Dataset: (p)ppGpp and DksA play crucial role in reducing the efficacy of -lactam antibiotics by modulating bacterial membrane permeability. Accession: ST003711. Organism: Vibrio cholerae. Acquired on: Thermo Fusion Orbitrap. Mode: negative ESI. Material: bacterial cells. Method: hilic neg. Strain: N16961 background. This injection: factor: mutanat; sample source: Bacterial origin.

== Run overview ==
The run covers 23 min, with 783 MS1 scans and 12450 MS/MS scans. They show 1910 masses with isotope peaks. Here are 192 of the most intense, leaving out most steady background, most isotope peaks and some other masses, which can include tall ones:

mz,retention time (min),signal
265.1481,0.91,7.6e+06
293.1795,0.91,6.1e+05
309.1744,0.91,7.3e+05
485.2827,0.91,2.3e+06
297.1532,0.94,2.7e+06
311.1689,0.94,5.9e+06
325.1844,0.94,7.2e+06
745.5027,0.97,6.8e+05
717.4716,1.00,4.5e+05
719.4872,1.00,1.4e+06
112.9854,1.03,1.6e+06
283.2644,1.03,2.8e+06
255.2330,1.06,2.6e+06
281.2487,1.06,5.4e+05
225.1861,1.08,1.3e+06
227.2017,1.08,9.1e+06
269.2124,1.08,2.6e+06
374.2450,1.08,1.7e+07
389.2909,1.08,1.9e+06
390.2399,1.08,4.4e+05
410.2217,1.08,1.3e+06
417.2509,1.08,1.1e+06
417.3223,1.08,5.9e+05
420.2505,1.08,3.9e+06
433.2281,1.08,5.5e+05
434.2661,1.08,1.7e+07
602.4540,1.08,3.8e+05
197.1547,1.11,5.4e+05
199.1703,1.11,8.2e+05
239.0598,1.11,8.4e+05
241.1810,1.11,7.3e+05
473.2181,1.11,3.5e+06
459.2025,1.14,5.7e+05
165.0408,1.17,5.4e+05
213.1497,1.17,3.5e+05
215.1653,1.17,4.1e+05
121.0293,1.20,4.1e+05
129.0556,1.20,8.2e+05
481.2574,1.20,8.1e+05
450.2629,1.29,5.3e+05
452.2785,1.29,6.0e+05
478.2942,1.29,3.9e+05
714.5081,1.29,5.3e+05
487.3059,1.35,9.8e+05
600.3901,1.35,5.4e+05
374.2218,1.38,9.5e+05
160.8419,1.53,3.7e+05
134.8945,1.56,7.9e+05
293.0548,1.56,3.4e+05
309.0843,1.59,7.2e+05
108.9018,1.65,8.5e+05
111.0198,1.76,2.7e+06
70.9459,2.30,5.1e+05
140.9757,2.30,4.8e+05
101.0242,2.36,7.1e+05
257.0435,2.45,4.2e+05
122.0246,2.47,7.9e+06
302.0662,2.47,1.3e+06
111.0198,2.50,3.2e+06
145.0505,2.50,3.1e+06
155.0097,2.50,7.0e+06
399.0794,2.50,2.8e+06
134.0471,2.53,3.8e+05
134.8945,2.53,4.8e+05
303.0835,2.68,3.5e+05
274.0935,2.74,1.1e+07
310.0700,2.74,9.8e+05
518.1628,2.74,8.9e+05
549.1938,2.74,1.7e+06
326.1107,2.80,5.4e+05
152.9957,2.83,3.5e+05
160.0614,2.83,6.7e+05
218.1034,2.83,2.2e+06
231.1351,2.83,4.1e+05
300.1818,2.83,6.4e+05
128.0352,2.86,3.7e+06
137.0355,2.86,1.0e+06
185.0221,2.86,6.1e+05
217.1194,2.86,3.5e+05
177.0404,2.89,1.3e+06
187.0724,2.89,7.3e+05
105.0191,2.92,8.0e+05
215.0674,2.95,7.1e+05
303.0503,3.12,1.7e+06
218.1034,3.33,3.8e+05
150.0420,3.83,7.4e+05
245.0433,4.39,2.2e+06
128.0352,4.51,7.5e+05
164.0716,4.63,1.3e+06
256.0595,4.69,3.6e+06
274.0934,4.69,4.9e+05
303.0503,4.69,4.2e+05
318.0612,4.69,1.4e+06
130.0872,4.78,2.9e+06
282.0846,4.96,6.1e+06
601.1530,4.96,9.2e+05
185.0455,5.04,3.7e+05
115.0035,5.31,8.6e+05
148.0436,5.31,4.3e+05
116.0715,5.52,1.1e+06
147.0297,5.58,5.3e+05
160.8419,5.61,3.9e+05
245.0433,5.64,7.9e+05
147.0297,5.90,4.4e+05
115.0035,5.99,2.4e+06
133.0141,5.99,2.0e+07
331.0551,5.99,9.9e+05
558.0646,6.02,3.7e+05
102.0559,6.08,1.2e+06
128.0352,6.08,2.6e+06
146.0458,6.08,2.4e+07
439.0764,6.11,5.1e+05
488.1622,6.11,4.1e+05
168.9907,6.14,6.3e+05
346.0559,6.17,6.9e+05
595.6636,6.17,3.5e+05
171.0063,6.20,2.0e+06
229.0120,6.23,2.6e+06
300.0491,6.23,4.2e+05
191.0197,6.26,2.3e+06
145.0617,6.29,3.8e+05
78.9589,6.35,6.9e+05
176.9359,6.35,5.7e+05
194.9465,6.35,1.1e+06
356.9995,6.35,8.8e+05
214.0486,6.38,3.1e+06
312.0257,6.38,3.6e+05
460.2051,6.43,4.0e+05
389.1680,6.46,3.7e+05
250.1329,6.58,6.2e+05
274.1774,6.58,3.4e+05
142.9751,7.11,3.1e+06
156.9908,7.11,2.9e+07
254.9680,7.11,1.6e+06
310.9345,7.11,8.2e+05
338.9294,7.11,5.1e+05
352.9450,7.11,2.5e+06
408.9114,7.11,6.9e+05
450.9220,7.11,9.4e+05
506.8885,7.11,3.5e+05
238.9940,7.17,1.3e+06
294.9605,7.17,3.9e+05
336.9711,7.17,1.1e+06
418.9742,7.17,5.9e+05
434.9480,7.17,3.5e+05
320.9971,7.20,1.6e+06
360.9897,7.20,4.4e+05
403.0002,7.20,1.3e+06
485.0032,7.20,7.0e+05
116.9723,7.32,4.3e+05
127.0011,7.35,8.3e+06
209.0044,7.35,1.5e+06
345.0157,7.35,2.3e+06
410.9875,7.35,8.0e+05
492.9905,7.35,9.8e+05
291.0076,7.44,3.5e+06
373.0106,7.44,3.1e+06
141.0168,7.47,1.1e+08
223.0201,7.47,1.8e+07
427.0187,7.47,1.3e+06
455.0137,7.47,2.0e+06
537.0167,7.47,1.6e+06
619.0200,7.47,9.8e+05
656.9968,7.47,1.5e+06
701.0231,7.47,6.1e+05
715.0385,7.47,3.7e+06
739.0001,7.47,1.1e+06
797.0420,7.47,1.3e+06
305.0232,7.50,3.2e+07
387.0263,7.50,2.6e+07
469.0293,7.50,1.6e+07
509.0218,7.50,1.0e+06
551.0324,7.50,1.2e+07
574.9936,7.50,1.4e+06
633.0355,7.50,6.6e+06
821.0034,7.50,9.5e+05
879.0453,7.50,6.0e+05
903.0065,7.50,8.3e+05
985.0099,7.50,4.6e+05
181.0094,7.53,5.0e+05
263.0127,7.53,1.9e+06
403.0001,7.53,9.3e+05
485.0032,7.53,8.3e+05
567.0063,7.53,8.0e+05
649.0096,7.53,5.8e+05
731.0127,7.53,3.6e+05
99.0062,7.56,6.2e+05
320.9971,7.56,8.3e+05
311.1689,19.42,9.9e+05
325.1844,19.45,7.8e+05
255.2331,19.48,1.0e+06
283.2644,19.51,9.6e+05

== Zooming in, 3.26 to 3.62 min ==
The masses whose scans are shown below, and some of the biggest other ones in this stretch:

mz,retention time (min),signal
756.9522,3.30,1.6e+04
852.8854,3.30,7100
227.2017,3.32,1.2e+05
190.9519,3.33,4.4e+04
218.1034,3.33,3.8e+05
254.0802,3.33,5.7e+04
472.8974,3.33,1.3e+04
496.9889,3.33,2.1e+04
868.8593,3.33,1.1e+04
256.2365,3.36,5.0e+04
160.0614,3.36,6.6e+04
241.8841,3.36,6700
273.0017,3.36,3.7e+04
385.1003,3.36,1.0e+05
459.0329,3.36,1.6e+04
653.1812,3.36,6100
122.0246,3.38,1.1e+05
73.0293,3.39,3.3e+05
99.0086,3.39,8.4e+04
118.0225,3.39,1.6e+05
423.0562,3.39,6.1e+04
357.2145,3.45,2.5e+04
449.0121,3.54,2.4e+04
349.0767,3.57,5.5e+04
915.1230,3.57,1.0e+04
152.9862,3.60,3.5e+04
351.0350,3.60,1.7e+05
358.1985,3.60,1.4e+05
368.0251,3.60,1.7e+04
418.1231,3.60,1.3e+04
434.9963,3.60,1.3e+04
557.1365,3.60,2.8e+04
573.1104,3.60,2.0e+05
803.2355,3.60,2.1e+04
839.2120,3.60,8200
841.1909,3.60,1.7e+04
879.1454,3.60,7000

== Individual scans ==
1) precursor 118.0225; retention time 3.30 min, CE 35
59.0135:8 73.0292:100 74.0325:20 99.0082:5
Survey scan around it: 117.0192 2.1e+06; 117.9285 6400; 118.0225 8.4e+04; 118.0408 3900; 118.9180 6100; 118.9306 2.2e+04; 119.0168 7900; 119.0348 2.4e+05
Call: Composition C4H5O4-; not identified further. The selected precursor is its M+1 isotope peak. Confidence 0.91.

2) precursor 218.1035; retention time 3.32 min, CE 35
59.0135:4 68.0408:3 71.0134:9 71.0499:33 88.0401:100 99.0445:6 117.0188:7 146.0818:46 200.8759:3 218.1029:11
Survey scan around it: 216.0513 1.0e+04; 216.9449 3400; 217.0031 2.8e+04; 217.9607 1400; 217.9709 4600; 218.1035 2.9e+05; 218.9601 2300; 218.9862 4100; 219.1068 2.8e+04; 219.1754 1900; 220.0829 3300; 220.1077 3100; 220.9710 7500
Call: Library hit: pantothenic acid; C9H17NO5; [M-H]-; CC(C)(CO)C(O)C(=O)NCCC(=O)O. Belongs to Organooxygen compounds.
Peaks: 218.1029: C9H16NO5- (precursor); 146.0818: C6H12NO3- (*NC(=O)C(O)C(C)(C)CO); 99.0445: C5H7O2-; 88.0401: C3H6NO2-; 71.0499: C4H7O- (*C(C)(C)CO); 71.0134: C3H3O2-; 59.0135: C2H3O2- acetate or sugar cross-ring ion

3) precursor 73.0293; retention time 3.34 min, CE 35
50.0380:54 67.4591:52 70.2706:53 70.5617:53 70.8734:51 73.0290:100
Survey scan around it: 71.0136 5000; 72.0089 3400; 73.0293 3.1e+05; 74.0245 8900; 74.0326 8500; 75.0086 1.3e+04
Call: Composition C3H5O2-; not identified further. Possibly formed in the source. Some main peaks are unassigned, so the spectrum may be mixed.

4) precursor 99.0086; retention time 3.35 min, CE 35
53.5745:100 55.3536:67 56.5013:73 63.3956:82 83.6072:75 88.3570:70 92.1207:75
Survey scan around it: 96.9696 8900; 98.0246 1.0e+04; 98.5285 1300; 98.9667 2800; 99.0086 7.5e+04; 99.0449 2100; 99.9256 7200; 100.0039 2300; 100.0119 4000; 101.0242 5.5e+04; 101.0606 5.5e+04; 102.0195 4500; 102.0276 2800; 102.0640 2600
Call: Composition C4H3O3-; not identified further. This ion alone may not settle the call. Some main peaks are unassigned, so the spectrum may be mixed.

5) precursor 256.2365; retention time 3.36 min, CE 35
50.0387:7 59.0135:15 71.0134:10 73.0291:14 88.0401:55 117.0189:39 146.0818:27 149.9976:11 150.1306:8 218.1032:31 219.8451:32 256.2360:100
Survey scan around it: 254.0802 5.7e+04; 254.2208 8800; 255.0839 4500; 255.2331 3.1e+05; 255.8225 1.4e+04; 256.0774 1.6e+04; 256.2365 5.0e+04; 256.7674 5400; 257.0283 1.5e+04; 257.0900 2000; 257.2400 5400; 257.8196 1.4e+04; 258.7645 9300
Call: Composition C16H31O2-; not identified further. The selected precursor is its M+1 isotope peak.

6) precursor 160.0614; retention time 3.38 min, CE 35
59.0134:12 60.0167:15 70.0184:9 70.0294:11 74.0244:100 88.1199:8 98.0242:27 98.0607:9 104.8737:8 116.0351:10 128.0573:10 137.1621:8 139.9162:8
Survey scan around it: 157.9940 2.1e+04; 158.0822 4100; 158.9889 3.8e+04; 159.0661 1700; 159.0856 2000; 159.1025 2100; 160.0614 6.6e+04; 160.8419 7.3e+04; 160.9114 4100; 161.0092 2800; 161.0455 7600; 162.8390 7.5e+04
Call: [M-H]- of C6H11NO4, probably N-acetyl-threonine, CC(=O)NC(C(=O)O)C(C)O. Confidence 0.72. Likely class: Carboxylic acids and derivatives.
Peaks: 116.0351: C4H6NO3-; 98.0607: C5H8NO-; 98.0242: C4H4NO2-; 74.0244: C2H4NO2- glycinate; 70.0294: C3H4NO-; 59.0134: C2H3O2- acetate or sugar cross-ring ion
Possible structures for C6H11NO4 [M-H]- (probability): N-acetyl-threonine, CC(=O)NC(C(=O)O)C(C)O 72%; none of these 28%

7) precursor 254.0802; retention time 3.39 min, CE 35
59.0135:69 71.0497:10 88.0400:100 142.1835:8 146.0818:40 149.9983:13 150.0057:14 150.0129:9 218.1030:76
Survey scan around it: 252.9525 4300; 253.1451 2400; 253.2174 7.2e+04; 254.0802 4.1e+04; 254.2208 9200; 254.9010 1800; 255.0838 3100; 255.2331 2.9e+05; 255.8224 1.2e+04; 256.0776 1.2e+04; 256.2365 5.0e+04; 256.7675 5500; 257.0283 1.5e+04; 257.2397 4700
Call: Elutes with scan 2, and the two masses fit one molecule, C9H17NO5, as [M-H]- there and [M+Cl]- here. Tentatively pantothenic acid, CC(C)(CO)C(O)C(=O)NCCC(=O)O (C9H17NO5, [M+Cl]-). Confidence 0.59.
Peaks: 218.1030: C9H16NO5-; 146.0818: C6H12NO3-; 88.0400: C3H6NO2-; 71.0497: C4H7O-; 59.0135: C2H3O2-
Possible structures for C9H17NO5 [M+Cl]- (probability): pantothenic acid, CC(C)(CO)C(O)C(=O)NCCC(=O)O 59%; CC(=O)OCC(C)(C)C(O)C(=O)NCO (in silico) 3%; none of these 38%

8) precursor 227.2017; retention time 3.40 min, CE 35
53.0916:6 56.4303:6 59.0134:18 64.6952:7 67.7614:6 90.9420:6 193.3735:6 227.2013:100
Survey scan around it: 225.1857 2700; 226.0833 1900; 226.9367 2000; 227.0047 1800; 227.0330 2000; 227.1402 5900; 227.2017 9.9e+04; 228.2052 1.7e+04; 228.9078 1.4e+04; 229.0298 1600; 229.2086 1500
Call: Composition C14H27O2-; not identified further. A better scan would help confirm this.

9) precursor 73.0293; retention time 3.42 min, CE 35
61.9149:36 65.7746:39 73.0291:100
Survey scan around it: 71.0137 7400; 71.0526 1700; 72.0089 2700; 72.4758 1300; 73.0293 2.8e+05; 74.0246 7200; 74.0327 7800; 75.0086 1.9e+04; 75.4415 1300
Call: Best ion formula, uncertain: C3H5O2-. Possibly formed in the source.

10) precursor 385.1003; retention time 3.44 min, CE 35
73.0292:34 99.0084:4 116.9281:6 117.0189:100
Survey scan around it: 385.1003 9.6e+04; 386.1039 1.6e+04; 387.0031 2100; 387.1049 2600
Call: Best ion formula, uncertain: C14H17N4O9-. This ion alone may not settle the call. Confidence 0.59.
Peaks: 117.0189: C4H5O4-; 99.0084: C4H3O3-; 73.0292: C3H5O2-

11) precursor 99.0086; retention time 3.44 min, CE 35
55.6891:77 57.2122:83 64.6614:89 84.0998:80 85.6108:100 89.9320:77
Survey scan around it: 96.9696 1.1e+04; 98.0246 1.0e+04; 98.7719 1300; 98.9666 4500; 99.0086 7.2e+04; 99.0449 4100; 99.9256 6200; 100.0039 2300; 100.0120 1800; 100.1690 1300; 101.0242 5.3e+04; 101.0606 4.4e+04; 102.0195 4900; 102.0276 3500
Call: Composition C4H3O3-; not identified further. This ion alone may not settle the call. Some main peaks are unassigned, so the spectrum may be mixed.

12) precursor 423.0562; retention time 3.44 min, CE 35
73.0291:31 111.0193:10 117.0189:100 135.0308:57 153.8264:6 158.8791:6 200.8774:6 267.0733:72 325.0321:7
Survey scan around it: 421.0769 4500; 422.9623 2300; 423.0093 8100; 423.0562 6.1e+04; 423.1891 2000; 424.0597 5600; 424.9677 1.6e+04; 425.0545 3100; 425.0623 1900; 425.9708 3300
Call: Ion C12H16N4O11P-; neutral C12H17N4O11P, RDBE 7; structure open.
Peaks: 135.0308: C5H3N4O-; 117.0189: C4H5O4-; 111.0193: C4H3N2O2-; 73.0291: C3H5O2-

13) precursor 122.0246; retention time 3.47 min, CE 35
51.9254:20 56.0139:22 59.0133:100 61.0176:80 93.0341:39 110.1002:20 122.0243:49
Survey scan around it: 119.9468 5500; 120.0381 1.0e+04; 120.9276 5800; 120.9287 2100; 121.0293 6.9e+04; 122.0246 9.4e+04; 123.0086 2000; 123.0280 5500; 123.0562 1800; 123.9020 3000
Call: Best ion formula, uncertain: C6H4NO2-. A better scan would help confirm this.

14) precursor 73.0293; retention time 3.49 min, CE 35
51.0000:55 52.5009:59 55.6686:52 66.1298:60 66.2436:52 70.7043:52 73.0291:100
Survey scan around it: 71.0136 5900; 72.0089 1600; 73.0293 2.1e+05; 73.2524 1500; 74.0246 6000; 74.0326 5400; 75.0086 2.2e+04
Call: Composition C3H5O2-; not identified further. Possibly formed in the source. Some main peaks are unassigned, so the spectrum may be mixed.

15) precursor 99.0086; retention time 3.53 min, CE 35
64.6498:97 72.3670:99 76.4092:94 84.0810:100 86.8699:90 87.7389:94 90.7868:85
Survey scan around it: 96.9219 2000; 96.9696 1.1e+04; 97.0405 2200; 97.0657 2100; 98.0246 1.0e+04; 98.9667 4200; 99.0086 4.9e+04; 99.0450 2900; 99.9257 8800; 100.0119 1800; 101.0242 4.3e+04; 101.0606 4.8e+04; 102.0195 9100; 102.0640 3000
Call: Composition C4H3O3-; not identified further. This ion alone may not settle the call. Some main peaks are unassigned, so the spectrum may be mixed.

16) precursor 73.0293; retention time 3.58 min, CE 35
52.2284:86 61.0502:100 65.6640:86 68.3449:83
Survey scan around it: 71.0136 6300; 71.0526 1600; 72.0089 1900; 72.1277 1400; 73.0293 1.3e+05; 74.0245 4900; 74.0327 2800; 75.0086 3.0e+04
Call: Composition C3H5O2-; not identified further. Possibly formed in the source. Some main peaks are unassigned, so the spectrum may be mixed.

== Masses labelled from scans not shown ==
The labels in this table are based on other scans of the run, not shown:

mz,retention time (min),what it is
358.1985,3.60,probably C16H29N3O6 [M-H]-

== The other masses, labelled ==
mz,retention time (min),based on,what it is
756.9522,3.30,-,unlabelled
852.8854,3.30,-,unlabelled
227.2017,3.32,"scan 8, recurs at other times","probably C14H27O2- (perhaps background, or a peak's tail)"
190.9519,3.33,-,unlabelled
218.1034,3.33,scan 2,"putatively pantothenic acid, C9H17NO5 [M-H]-"
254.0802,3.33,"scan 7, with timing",probably [M+Cl]- of the molecule that gives 218.1034 (putatively pantothenic acid)
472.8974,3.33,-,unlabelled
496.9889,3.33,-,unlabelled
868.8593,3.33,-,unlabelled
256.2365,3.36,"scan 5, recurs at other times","perhaps an isotope peak of C16H31O2- (perhaps background, or a peak's tail)"
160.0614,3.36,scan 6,"likely N-acetyl-threonine, C6H11NO4 [M-H]-"
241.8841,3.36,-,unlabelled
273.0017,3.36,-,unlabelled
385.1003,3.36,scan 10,tentatively C14H17N4O9-
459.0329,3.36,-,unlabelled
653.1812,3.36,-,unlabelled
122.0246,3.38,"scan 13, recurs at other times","tentatively C6H4NO2- (perhaps background, or a peak's tail)"
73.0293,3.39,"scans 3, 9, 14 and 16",probably C3H5O2- (the spectrum may be mixed)
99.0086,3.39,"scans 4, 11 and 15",probably C4H3O3- (the spectrum may be mixed)
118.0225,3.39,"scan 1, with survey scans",probably an isotope peak of 117.0192
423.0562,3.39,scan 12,C12H16N4O11P-
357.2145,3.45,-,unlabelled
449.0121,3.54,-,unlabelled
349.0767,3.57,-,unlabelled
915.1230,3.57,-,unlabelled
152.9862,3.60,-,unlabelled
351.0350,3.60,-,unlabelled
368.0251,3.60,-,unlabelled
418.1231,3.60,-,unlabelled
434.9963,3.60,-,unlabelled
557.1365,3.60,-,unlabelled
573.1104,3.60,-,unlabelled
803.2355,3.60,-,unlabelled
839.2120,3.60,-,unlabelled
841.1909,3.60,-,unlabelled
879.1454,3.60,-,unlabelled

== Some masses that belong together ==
- At 3.33 min, 2 masses probably come from one molecule, putatively pantothenic acid (C9H17NO5): 218.1034 [M-H]- and 254.0802 [M+Cl]-.